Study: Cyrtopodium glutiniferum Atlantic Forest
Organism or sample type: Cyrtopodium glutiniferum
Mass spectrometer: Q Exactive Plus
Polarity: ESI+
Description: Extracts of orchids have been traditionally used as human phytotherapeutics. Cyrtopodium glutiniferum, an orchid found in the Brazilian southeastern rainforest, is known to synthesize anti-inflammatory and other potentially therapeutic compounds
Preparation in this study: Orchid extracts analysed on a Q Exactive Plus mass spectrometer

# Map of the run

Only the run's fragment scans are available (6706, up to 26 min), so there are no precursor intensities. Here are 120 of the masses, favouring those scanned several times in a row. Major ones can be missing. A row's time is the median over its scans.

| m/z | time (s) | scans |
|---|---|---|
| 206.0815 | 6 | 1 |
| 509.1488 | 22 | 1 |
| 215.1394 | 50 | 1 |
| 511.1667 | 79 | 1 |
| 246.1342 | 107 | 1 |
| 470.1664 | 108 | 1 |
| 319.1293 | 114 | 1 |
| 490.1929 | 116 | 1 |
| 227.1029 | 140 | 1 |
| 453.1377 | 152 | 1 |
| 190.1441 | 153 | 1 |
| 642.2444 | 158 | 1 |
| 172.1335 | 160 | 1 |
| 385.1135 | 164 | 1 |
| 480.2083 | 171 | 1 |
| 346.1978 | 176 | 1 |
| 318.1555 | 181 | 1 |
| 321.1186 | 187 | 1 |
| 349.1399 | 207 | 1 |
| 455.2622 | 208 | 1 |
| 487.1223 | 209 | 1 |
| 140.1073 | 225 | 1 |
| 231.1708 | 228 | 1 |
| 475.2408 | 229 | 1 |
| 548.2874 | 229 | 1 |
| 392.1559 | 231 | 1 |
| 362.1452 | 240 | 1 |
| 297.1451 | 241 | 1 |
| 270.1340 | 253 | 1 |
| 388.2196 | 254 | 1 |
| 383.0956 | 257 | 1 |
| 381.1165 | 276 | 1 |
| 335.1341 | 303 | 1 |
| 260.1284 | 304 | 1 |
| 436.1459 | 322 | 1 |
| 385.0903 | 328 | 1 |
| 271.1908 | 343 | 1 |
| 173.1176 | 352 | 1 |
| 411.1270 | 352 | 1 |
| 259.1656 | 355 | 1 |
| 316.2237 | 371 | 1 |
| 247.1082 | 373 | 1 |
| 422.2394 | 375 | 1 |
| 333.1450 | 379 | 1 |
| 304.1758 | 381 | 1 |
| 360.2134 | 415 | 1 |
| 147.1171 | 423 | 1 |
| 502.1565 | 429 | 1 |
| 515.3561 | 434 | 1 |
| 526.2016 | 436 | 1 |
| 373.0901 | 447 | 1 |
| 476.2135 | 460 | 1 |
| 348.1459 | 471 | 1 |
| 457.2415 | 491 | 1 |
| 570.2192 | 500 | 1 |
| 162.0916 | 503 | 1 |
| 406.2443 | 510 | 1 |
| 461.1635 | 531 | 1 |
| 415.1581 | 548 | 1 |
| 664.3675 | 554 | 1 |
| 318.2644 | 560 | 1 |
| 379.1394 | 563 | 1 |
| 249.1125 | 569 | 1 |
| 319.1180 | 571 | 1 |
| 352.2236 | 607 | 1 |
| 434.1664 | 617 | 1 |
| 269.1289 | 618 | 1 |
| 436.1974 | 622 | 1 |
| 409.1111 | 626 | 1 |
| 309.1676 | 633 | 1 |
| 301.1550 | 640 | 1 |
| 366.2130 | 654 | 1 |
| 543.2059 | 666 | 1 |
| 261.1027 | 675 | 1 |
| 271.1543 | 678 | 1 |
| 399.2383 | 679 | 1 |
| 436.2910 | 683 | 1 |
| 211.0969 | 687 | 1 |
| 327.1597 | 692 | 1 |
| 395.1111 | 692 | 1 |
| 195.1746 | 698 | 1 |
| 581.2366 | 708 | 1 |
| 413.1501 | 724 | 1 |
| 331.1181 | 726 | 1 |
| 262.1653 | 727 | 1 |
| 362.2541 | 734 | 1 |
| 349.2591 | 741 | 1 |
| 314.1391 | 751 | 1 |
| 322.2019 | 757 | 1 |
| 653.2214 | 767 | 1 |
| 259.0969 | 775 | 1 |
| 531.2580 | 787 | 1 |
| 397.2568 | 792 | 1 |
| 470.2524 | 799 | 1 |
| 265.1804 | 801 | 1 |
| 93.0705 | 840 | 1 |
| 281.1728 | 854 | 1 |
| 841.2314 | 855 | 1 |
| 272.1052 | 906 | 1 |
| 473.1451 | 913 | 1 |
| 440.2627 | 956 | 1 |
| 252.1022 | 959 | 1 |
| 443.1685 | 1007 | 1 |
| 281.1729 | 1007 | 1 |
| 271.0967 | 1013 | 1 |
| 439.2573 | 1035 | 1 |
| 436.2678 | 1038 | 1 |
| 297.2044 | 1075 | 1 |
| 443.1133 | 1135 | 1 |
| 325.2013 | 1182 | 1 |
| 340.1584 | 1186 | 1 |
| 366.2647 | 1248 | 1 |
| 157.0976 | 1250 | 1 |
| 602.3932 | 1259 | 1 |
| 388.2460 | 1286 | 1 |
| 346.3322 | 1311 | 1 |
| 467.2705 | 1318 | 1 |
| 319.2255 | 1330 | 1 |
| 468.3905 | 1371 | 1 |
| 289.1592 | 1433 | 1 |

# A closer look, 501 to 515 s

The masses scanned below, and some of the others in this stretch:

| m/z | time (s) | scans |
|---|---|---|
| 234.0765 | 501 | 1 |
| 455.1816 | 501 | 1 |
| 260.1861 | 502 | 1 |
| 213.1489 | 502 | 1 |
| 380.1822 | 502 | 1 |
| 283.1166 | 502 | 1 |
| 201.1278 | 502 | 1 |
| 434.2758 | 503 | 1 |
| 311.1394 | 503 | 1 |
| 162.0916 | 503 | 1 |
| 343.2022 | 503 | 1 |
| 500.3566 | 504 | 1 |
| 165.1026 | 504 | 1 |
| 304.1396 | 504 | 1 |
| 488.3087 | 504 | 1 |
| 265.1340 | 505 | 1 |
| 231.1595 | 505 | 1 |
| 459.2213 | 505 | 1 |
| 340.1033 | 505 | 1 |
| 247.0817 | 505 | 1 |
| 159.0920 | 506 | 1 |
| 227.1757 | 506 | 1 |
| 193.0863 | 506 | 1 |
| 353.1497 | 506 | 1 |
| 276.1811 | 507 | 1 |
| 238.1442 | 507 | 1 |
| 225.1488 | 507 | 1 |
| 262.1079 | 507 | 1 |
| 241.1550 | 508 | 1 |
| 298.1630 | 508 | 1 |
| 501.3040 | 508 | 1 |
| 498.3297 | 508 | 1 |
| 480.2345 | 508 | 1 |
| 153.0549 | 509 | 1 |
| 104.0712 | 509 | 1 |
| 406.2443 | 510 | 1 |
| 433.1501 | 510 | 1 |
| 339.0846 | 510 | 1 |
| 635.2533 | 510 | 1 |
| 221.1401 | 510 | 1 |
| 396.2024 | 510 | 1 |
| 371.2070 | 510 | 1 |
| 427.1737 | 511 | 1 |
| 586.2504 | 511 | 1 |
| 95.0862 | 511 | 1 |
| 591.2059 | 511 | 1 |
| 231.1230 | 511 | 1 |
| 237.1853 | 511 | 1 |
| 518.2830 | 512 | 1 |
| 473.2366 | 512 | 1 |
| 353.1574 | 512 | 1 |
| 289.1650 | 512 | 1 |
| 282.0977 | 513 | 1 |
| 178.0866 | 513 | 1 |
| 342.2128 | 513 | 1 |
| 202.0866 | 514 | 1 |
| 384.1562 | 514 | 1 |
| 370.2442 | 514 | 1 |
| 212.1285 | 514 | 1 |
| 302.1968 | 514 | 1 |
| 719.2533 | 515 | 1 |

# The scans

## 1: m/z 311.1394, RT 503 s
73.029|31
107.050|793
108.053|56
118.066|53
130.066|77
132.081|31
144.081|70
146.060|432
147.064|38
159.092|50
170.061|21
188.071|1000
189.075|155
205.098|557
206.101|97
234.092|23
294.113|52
Level 2: C18H18N2O3 | [M+H]+ | O=C(O)C(Cc1c[nH]c2ccccc12)NCc1ccccc1O.
Peak formulas, by exact mass:
  107.050 C7H7O+
  118.066 C8H8N+
  130.066 C9H8N+ indolylmethyl (quinolinium)
  132.081 C9H10N+
  144.081 C10H10N+
  146.060 C9H8NO+
  159.092 C10H11N2+ tryptophan immonium
  170.061 C11H8NO+
  188.071 C11H10NO2+
  205.098 C11H13N2O2+
  234.092 C16H12NO+ (C2H7NO2 lost)
  294.113 C18H16NO3+ (NH3 lost)

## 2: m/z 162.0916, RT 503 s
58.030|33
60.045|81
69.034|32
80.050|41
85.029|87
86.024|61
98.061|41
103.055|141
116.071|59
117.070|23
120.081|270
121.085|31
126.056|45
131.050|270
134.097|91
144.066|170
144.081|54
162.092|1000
Ion formula C10H12NO+; adduct and structure open.
Peak formulas, by exact mass:
  58.030 C2H4NO+
  60.045 C2H6NO+
  69.034 C4H5O+ (C6H7N lost)
  80.050 C5H6N+ (C5H6O lost)
  98.061 C5H8NO+ (C5H4 lost)
  103.055 C8H7+ (C2H5NO lost)
  117.070 C9H9+ (CH3NO lost)
  120.081 C8H10N+ (C2H2O lost)
  131.050 C9H7O+ (CH5N lost)
  134.097 C9H12N+ (CO lost)
  144.081 C10H10N+ (H2O lost)
  162.092 precursor

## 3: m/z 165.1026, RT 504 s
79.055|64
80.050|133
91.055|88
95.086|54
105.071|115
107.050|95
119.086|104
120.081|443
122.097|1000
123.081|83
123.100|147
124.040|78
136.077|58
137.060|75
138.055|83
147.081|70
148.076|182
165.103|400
Ion C9H13N2O+, likely [M+H]+ of C9H12N2O; structure open.
Peak formulas, by exact mass:
  79.055 C6H7+ (C3H6N2O lost)
  80.050 C5H6N+ (C4H7NO lost)
  91.055 C7H7+ (C2H6N2O lost)
  95.086 C7H11+ (C2H2N2O lost)
  105.071 C8H9+ (CH4N2O lost)
  107.050 C7H7O+ (C2H6N2 lost)
  120.081 C8H10N+ (CH3NO lost)
  122.097 C8H12N+ (HNCO lost)
  123.081 C8H11O+ (CH2N2 lost)
  136.077 C8H10NO+ (CH3N lost)
  148.076 C9H10NO+ (NH3 lost)
  165.103 precursor

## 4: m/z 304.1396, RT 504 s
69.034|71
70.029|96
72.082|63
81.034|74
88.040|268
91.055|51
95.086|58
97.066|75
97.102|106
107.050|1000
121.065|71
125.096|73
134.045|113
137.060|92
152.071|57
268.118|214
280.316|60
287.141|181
Ion C13H22NO7+, likely [M+H]+ of C13H21NO7; structure open.
Ranked candidates for C13H21NO7 [M+H]+:
  O=C(O)CCCCCCCC(=O)NC(CC(=O)O)C(=O)O (in silico), p=19%
  not listed, p=81%
Peak formulas, by exact mass:
  69.034 C4H5O+
  70.029 C3H4NO+
  72.082 C4H10N+
  81.034 C5H5O+
  88.040 C3H6NO2+
  91.055 C7H7+
  95.086 C7H11+
  97.066 C6H9O+
  97.102 C7H13+
  107.050 C7H7O+
  121.065 C8H9O+
  125.096 C8H13O+
  134.045 C4H8NO4+
  137.060 C8H9O2+
  152.071 C8H10NO2+

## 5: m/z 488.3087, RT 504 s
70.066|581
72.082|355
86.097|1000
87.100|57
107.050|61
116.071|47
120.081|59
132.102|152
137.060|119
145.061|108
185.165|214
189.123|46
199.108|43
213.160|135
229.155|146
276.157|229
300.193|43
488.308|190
Ion C22H42N5O7+, likely [M+H]+ of C22H41N5O7; structure open. Likely class: Polypeptides.
Peak formulas, by exact mass:
  70.066 C4H8N+
  72.082 C4H10N+
  86.097 C5H12N+
  107.050 C7H7O+
  116.071 C5H10NO2+
  120.081 C8H10N+
  132.102 C6H14NO2+
  137.060 C8H9O2+
  145.061 C5H9N2O3+
  185.165 C10H21N2O+
  199.108 C9H15N2O3+
  213.160 C11H21N2O2+
  229.155 C11H21N2O3+
  276.157 C11H22N3O5+
  300.193 C14H26N3O4+
  488.308 precursor

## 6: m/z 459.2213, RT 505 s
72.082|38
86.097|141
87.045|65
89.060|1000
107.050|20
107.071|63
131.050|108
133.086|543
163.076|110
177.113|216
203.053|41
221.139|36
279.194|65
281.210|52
Fragments with one fitting formula: 133.086 C6H13O3+, 107.071 C4H11O3+, 89.060 C4H9O2+, 87.045 C4H7O2+, 86.097 C5H12N+. No formula scored well. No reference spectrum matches.

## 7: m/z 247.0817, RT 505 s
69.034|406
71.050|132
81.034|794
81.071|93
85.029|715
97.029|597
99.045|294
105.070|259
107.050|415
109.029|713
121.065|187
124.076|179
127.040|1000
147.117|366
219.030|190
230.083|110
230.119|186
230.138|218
Ion formula C10H15O7+; adduct and structure open.
Peak formulas, by exact mass:
  69.034 C4H5O+
  71.050 C4H7O+
  81.034 C5H5O+
  81.071 C6H9+
  85.029 C4H5O2+
  97.029 C5H5O2+
  99.045 C5H7O2+
  105.070 C8H9+
  107.050 C7H7O+
  109.029 C6H5O2+
  121.065 C8H9O+
  127.040 C6H7O3+

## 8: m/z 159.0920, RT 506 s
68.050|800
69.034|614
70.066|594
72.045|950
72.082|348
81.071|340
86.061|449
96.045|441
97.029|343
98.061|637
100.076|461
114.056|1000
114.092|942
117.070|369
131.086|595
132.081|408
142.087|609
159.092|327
Tentative composition C10H11N2+. May be an in-source fragment. Some main peaks are unassigned, so the spectrum may be mixed.

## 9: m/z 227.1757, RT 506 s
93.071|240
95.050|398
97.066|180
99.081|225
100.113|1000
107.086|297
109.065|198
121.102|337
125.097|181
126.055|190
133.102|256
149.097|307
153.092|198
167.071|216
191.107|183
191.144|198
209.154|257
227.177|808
Tentative composition C12H23N2O2+.
Peak formulas, by exact mass:
  93.071 C7H9+
  95.050 C6H7O+
  97.066 C6H9O+
  99.081 C6H11O+
  100.113 C6H14N+
  107.086 C8H11+
  109.065 C7H9O+
  121.102 C9H13+
  125.097 C8H13O+
  126.055 C6H8NO2+
  133.102 C10H13+
  149.097 C10H13O+
  153.092 C9H13O2+ (C3H10N2 lost)
  227.177 precursor

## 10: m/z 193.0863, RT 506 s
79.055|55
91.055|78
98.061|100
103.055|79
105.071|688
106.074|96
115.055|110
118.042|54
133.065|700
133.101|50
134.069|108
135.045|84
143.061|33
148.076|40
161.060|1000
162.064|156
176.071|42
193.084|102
Ion formula C11H13O3+; adduct and structure open. Likely class: Phenols.
Peak formulas, by exact mass:
  79.055 C6H7+
  91.055 C7H7+
  103.055 C8H7+ (C3H6O3 lost)
  105.071 C8H9+ (C3H4O3 lost)
  115.055 C9H7+ (C2H6O3 lost)
  133.065 C9H9O+ (C2H4O2 lost)
  135.045 C8H7O2+ (C3H6O lost)
  161.060 C10H9O2+ (CH4O lost)

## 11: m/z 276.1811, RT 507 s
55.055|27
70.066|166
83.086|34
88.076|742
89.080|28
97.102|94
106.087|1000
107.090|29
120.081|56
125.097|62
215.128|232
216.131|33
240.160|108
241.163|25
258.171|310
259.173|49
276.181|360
Ion C13H26NO5+, likely [M+H]+ of C13H25NO5; structure open.
Ranked candidates for C13H25NO5 [M+H]+:
  O=C(O)CCCCCCCC(=O)OCCNCCO (in silico), p=19%
  O=C(O)CCCCCCCC(=O)N(CCO)CCO (in silico), p=5%
  not listed, p=76%
Peak formulas, by exact mass:
  70.066 C4H8N+
  88.076 C4H10NO+
  97.102 C7H13+
  106.087 C4H12NO2+
  120.081 C8H10N+
  125.097 C8H13O+
  215.128 C11H19O4+ (C2H7NO lost)
  240.160 C13H22NO3+ (2 H2O lost)
  258.171 C13H24NO4+ (H2O lost)
  276.181 precursor

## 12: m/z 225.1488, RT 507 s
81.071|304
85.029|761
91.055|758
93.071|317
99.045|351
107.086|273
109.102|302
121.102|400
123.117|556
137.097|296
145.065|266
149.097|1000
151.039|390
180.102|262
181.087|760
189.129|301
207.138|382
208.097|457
Ion formula C13H21O3+; adduct and structure open.
Peak formulas, by exact mass:
  81.071 C6H9+
  85.029 C4H5O2+
  91.055 C7H7+
  93.071 C7H9+
  99.045 C5H7O2+
  107.086 C8H11+
  109.102 C8H13+
  121.102 C9H13+
  123.117 C9H15+
  137.097 C9H13O+ (C4H8O2 lost)
  145.065 C10H9O+
  149.097 C10H13O+ (C3H8O2 lost)
  181.087 C10H13O3+ (C3H8 lost)
  189.129 C13H17O+ (2 H2O lost)
  207.138 C13H19O2+ (H2O lost)

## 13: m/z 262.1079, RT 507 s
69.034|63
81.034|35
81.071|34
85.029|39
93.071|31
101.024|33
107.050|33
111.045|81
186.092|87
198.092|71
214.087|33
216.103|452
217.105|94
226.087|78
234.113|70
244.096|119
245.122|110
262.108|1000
Ion C14H16NO4+, likely [M+H]+ of C14H15NO4; structure open.
Peak formulas, by exact mass:
  69.034 C4H5O+
  81.034 C5H5O+
  81.071 C6H9+
  85.029 C4H5O2+
  93.071 C7H9+
  101.024 C4H5O3+
  107.050 C7H7O+
  111.045 C6H7O2+
  186.092 C12H12NO+ (C2H4O3 lost)
  198.092 C13H12NO+ (CH2O2 + H2O lost)
  214.087 C13H12NO2+ (CH4O2 lost)
  216.103 C13H14NO2+ (CH2O2 lost)
  226.087 C14H12NO2+ (2 H2O lost)
  234.113 C13H16NO3+ (CO lost)
  262.108 precursor

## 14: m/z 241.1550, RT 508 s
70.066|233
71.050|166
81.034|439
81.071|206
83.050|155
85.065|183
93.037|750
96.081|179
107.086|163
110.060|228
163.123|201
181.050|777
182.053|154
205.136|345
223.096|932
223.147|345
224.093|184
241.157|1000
Tentative composition C12H21N2O3+.

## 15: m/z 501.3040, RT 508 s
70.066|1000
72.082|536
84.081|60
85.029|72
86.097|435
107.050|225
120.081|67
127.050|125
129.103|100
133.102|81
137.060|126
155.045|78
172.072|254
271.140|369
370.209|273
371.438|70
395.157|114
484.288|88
Ion C22H41N6O7+, likely [M+H]+ of C22H40N6O7; structure open. Likely class: Carboxylic acids and derivatives.
Ranked candidates for C22H40N6O7 [M+H]+:
  CC(C)CC(NC(=O)C(NC(=O)C(NC(=O)C(CC(N)=O)NC(=O)CN)C(C)C)C(C)C)C(=O)O (in silico), p=8%
  CCC(C)C(NC(=O)C(NC(=O)C(NC(=O)C(CC(N)=O)NC(=O)CN)C(C)C)C(C)C)C(=O)O (in silico), p=4%
  not listed, p=88%
Peak formulas, by exact mass:
  70.066 C4H8N+
  72.082 C4H10N+
  84.081 C5H10N+
  85.029 C4H5O2+
  86.097 C5H12N+
  107.050 C7H7O+
  120.081 C8H10N+
  127.050 C5H7N2O2+
  129.103 C6H13N2O+
  133.102 C10H13+
  137.060 C8H9O2+
  155.045 C6H7N2O3+
  172.072 C6H10N3O3+

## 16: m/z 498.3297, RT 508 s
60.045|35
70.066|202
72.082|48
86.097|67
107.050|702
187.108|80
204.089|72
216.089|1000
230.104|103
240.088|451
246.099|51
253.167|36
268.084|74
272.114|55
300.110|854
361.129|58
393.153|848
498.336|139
Ion C24H44N5O6+, likely [2M+NH4]+ of C12H20N2O3; structure open. This ion alone may not settle the call.
Peak formulas, by exact mass:
  70.066 C4H8N+
  72.082 C4H10N+
  86.097 C5H12N+
  107.050 C7H7O+
  187.108 C8H15N2O3+
  230.104 C10H16NO5+
  272.114 C12H18NO6+
  498.336 precursor

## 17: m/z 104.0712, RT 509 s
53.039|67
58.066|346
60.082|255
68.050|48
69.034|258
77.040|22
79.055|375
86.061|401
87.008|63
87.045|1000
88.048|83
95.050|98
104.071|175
Ion C4H10NO2+, likely [M+H]+ of C4H9NO2; structure open.
Ranked candidates for C4H9NO2 [M+H]+:
  gamma-Aminobutyric acid, NCCCC(=O)O, p=13%
  not listed, p=87%
Peak formulas, by exact mass:
  58.066 C3H8N+ (CH2O2 lost)
  60.082 C3H10N+ (CO2 lost)
  68.050 C4H6N+ (2 H2O lost)
  69.034 C4H5O+ (H2O + NH3 lost)
  86.061 C4H8NO+ (H2O lost)
  87.045 C4H7O2+ (NH3 lost)
  104.071 precursor

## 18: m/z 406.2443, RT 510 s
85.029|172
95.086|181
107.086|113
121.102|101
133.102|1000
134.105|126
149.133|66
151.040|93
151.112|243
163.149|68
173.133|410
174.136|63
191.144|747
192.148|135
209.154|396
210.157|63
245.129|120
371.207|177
Ion C19H36NO8+, likely [M+NH4]+ of C19H32O8; structure open. Likely class: Prenol lipids.
Ranked candidates for C19H32O8 [M+NH4]+:
  CC(=O)CCC1=C(C)C(OC2OC(CO)C(O)C(O)C2O)C(O)CC1(C)C, p=6%
  Icariside B8, CC(=O)CCC1=C(C)C(O)C(OC2OC(CO)C(O)C(O)C2O)CC1(C)C, p=6%
  CC(=O)CCC1C(C)=CC(OC2OC(CO)C(O)C(O)C2O)C(O)C1(C)C, p=3%
  not listed, p=85%
Peak formulas, by exact mass:
  85.029 C4H5O2+
  95.086 C7H11+
  107.086 C8H11+
  121.102 C9H13+
  133.102 C10H13+
  149.133 C11H17+
  151.040 C8H7O3+
  151.112 C10H15O+
  163.149 C12H19+
  173.133 C13H17+
  191.144 C13H19O+
  209.154 C13H21O2+
  371.207 C19H31O7+ (H2O + NH3 lost)

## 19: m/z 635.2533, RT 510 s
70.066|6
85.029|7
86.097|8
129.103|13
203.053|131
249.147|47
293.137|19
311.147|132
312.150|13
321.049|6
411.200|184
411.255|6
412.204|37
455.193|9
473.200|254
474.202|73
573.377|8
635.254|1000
Ion C26H44NaO16+, likely [M+Na]+ of C26H44O16; structure open.
Ranked candidates for C26H44O16 [M+Na]+:
  CC(CC=CCC(C)C(CC(=O)O)OC1OC(CO)C(O)C(O)C1O)C(CC(=O)O)OC1OC(CO)C(O)C(O)C1O, p=19%
  not listed, p=81%
Peak formulas, by exact mass:
  203.053 C6H12NaO6+
  249.147 C13H22NaO3+
  293.137 C14H22NaO5+
  311.147 C14H24NaO6+
  411.200 C19H32NaO8+
  473.200 C20H34NaO11+
  635.254 precursor

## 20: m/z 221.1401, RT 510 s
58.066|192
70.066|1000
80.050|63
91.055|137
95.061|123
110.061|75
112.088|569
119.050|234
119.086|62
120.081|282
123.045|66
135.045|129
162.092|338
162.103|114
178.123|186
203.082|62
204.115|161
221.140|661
Tentative composition C11H17N4O+.
Peak formulas, by exact mass:
  58.066 C3H8N+
  70.066 C4H8N+
  80.050 C5H6N+
  91.055 C7H7+
  95.061 C5H7N2+
  110.061 C6H8NO+
  112.088 C5H10N3+
  119.050 C8H7O+
  119.086 C9H11+
  120.081 C8H10N+
  162.092 C10H12NO+ (CH5N3 lost)
  162.103 C9H12N3+ (C2H5NO lost)
  221.140 precursor

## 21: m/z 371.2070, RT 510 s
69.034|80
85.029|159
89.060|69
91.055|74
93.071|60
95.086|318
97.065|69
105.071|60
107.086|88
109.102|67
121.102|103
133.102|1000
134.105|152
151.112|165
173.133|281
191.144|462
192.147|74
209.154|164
Appears at about the same time as scan 18, and the two masses fit one molecule, C19H32O8, as [M+NH4]+ there and [M+H-H2O]+ here. That would make the ion C19H31O7+.
Peak formulas, by exact mass:
  69.034 C4H5O+
  85.029 C4H5O2+
  89.060 C4H9O2+
  91.055 C7H7+
  93.071 C7H9+
  95.086 C7H11+
  97.065 C6H9O+
  105.071 C8H9+
  107.086 C8H11+
  109.102 C8H13+
  121.102 C9H13+
  133.102 C10H13+
  151.112 C10H15O+
  173.133 C13H17+
  191.144 C13H19O+
  209.154 C13H21O2+

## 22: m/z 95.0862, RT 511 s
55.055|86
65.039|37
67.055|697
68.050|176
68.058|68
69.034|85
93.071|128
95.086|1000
Ion formula C7H11+; adduct and structure open.
Peak formulas, by exact mass:
  55.055 C4H7+ (C3H4 lost)
  65.039 C5H5+ (C2H6 lost)
  67.055 C5H7+ (C2H4 lost)
  95.086 precursor

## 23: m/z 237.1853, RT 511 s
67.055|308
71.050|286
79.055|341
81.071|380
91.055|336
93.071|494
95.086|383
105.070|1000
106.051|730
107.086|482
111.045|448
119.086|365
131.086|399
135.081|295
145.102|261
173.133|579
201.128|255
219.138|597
Ion C15H25O2+, likely [M+H]+ of C15H24O2; structure open.
Peak formulas, by exact mass:
  67.055 C5H7+
  71.050 C4H7O+
  79.055 C6H7+
  81.071 C6H9+
  91.055 C7H7+
  93.071 C7H9+
  95.086 C7H11+
  105.070 C8H9+
  107.086 C8H11+
  111.045 C6H7O2+
  119.086 C9H11+
  135.081 C9H11O+
  173.133 C13H17+

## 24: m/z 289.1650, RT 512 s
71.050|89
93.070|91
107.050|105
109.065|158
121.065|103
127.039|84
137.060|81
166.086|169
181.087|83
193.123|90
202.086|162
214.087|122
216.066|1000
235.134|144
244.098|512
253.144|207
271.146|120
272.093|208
Tentative composition C14H25O6+. A better scan would help confirm this. Some main peaks are unassigned, so the spectrum may be mixed.

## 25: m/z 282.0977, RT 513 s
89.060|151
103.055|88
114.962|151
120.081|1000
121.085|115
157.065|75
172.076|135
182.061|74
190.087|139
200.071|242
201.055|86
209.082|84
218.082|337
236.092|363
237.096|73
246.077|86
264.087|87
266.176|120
Ion C13H16NO6+, likely [M+H]+ of C13H15NO6; structure open. Likely class: Carboxylic acids and derivatives.
Ranked candidates for C13H15NO6 [M+H]+:
  O=C(O)CC(O)C(=O)NC(Cc1ccccc1)C(=O)O (in silico), p=15%
  O=C(CC(O)C(=O)O)NC(Cc1ccccc1)C(=O)O (in silico), p=7%
  not listed, p=78%
Peak formulas, by exact mass:
  89.060 C4H9O2+
  103.055 C8H7+
  120.081 C8H10N+
  157.065 C11H9O+
  172.076 C11H10NO+
  182.061 C12H8NO+
  190.087 C11H12NO2+ (C2H4O4 lost)
  200.071 C12H10NO2+
  201.055 C12H9O3+
  209.082 C11H13O4+ (C2H3NO2 lost)
  218.082 C12H12NO3+ (CH2O2 + H2O lost)
  236.092 C12H14NO4+ (CH2O2 lost)
  246.077 C13H12NO4+ (2 H2O lost)

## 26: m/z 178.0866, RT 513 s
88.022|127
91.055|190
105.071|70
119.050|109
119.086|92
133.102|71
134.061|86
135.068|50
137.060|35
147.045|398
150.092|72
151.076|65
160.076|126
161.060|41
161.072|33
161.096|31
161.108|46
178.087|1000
Ion formula C10H12NO2+; adduct and structure open.
Ranked candidates for C10H13NO3 [M+H-H2O]+:
  Tyrosine methyl ester, COC(=O)C(N)Cc1ccc(O)cc1, p=4%
  N-Methyltyrosine, CNC(Cc1ccc(O)cc1)C(=O)O, p=4%
  N-Acetyldopamine, CC(=O)NCCc1ccc(O)c(O)c1, p=3%
  not listed, p=89%
Peak formulas, by exact mass:
  91.055 C7H7+ (C3H5NO2 lost)
  105.071 C8H9+ (C2H3NO2 lost)
  119.050 C8H7O+ (C2H5NO lost)
  119.086 C9H11+ (CHNO2 lost)
  134.061 C8H8NO+ (C2H4O lost)
  135.068 C8H9NO+•
  137.060 C8H9O2+ (C2H3N lost)
  147.045 C9H7O2+ (CH5N lost)
  150.092 C9H12NO+ (CO lost)
  151.076 C9H11O2+ (HCN lost)
  160.076 C10H10NO+ (H2O lost)
  161.060 C10H9O2+ (NH3 lost)
  178.087 precursor

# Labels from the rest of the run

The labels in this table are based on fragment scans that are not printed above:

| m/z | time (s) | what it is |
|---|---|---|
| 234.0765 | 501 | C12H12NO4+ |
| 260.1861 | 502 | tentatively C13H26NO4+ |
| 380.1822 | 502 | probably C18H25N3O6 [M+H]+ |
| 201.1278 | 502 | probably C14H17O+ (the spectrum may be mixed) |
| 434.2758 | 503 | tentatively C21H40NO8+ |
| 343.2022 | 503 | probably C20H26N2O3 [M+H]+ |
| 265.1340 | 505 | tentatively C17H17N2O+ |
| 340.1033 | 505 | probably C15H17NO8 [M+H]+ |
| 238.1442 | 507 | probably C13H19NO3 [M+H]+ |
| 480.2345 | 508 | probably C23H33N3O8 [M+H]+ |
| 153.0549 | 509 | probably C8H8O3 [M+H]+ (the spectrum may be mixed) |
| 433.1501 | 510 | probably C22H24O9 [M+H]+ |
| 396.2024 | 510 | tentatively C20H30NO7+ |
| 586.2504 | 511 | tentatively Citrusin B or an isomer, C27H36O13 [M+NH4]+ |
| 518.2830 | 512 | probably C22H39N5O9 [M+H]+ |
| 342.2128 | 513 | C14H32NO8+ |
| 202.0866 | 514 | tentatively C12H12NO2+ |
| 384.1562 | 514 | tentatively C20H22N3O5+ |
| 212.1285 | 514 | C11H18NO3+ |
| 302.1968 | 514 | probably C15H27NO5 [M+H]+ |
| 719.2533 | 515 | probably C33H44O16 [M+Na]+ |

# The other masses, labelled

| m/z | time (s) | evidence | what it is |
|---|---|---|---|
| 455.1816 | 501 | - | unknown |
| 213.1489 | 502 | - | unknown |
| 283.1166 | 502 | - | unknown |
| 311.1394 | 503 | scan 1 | putatively O=C(O)C(Cc1c[nH]c2ccccc12)NCc1ccccc1O, C18H18N2O3 [M+H]+ |
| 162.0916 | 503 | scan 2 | C10H12NO+ |
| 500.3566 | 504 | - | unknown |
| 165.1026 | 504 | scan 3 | probably C9H12N2O [M+H]+ |
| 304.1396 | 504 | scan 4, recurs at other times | probably C13H21NO7 [M+H]+ (perhaps background, or a peak's tail) |
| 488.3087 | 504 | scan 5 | probably C22H41N5O7 [M+H]+ |
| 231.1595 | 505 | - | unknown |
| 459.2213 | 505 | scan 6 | unknown |
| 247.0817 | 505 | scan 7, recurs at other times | C10H15O7+ (perhaps background, or a peak's tail) |
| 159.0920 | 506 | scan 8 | tentatively C10H11N2+ (the spectrum may be mixed) |
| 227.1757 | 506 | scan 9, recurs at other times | tentatively C12H23N2O2+ (perhaps background, or a peak's tail) |
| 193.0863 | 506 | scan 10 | C11H13O3+ |
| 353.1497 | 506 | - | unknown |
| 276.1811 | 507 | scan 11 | probably C13H25NO5 [M+H]+ |
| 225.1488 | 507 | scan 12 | C13H21O3+ |
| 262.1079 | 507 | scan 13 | probably C14H15NO4 [M+H]+ |
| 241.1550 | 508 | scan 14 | tentatively C12H21N2O3+ |
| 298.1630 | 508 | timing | probably [M+Na]+ of the molecule that gives 276.1811 (C13H25NO5) |
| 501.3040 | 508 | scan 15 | probably C22H40N6O7 [M+H]+ |
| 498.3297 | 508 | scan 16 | probably C12H20N2O3 [2M+NH4]+ |
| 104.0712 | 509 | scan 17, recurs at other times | probably C4H9NO2 [M+H]+ (perhaps background, or a peak's tail) |
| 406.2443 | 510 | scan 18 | probably C19H32O8 [M+NH4]+ |
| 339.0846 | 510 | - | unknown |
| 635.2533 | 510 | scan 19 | probably C26H44O16 [M+Na]+ |
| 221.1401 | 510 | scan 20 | tentatively C11H17N4O+ |
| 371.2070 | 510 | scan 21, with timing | probably [M+H-H2O]+ of the molecule that gives 406.2443 (C19H32O8) |
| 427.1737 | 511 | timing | probably [M+K]+ of the molecule that gives 406.2443 (C19H32O8) |
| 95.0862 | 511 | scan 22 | C7H11+ |
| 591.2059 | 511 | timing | probably [M+Na]+ of the molecule that gives 586.2504 (tentatively Citrusin B or an isomer) |
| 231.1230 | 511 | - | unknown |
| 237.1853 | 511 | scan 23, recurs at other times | probably C15H24O2 [M+H]+ (perhaps background, or a peak's tail) |
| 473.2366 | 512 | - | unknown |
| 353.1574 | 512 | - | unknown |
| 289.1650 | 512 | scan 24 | tentatively C14H25O6+ (the spectrum may be mixed) |
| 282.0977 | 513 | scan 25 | probably C13H15NO6 [M+H]+ |
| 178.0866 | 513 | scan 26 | C10H12NO2+ |
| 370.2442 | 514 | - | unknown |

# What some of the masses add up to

- At 507 s, 2 masses probably come from one molecule, C13H25NO5: 276.1811 [M+H]+ and 298.1630 [M+Na]+.
- At 510 s, 3 masses probably come from one molecule, C19H32O8: 406.2443 [M+NH4]+, 427.1737 [M+K]+ and 371.2070 [M+H-H2O]+.
- At 511 s, 2 masses probably come from one molecule, tentatively Citrusin B or an isomer (C27H36O13): 586.2504 [M+NH4]+ and 591.2059 [M+Na]+.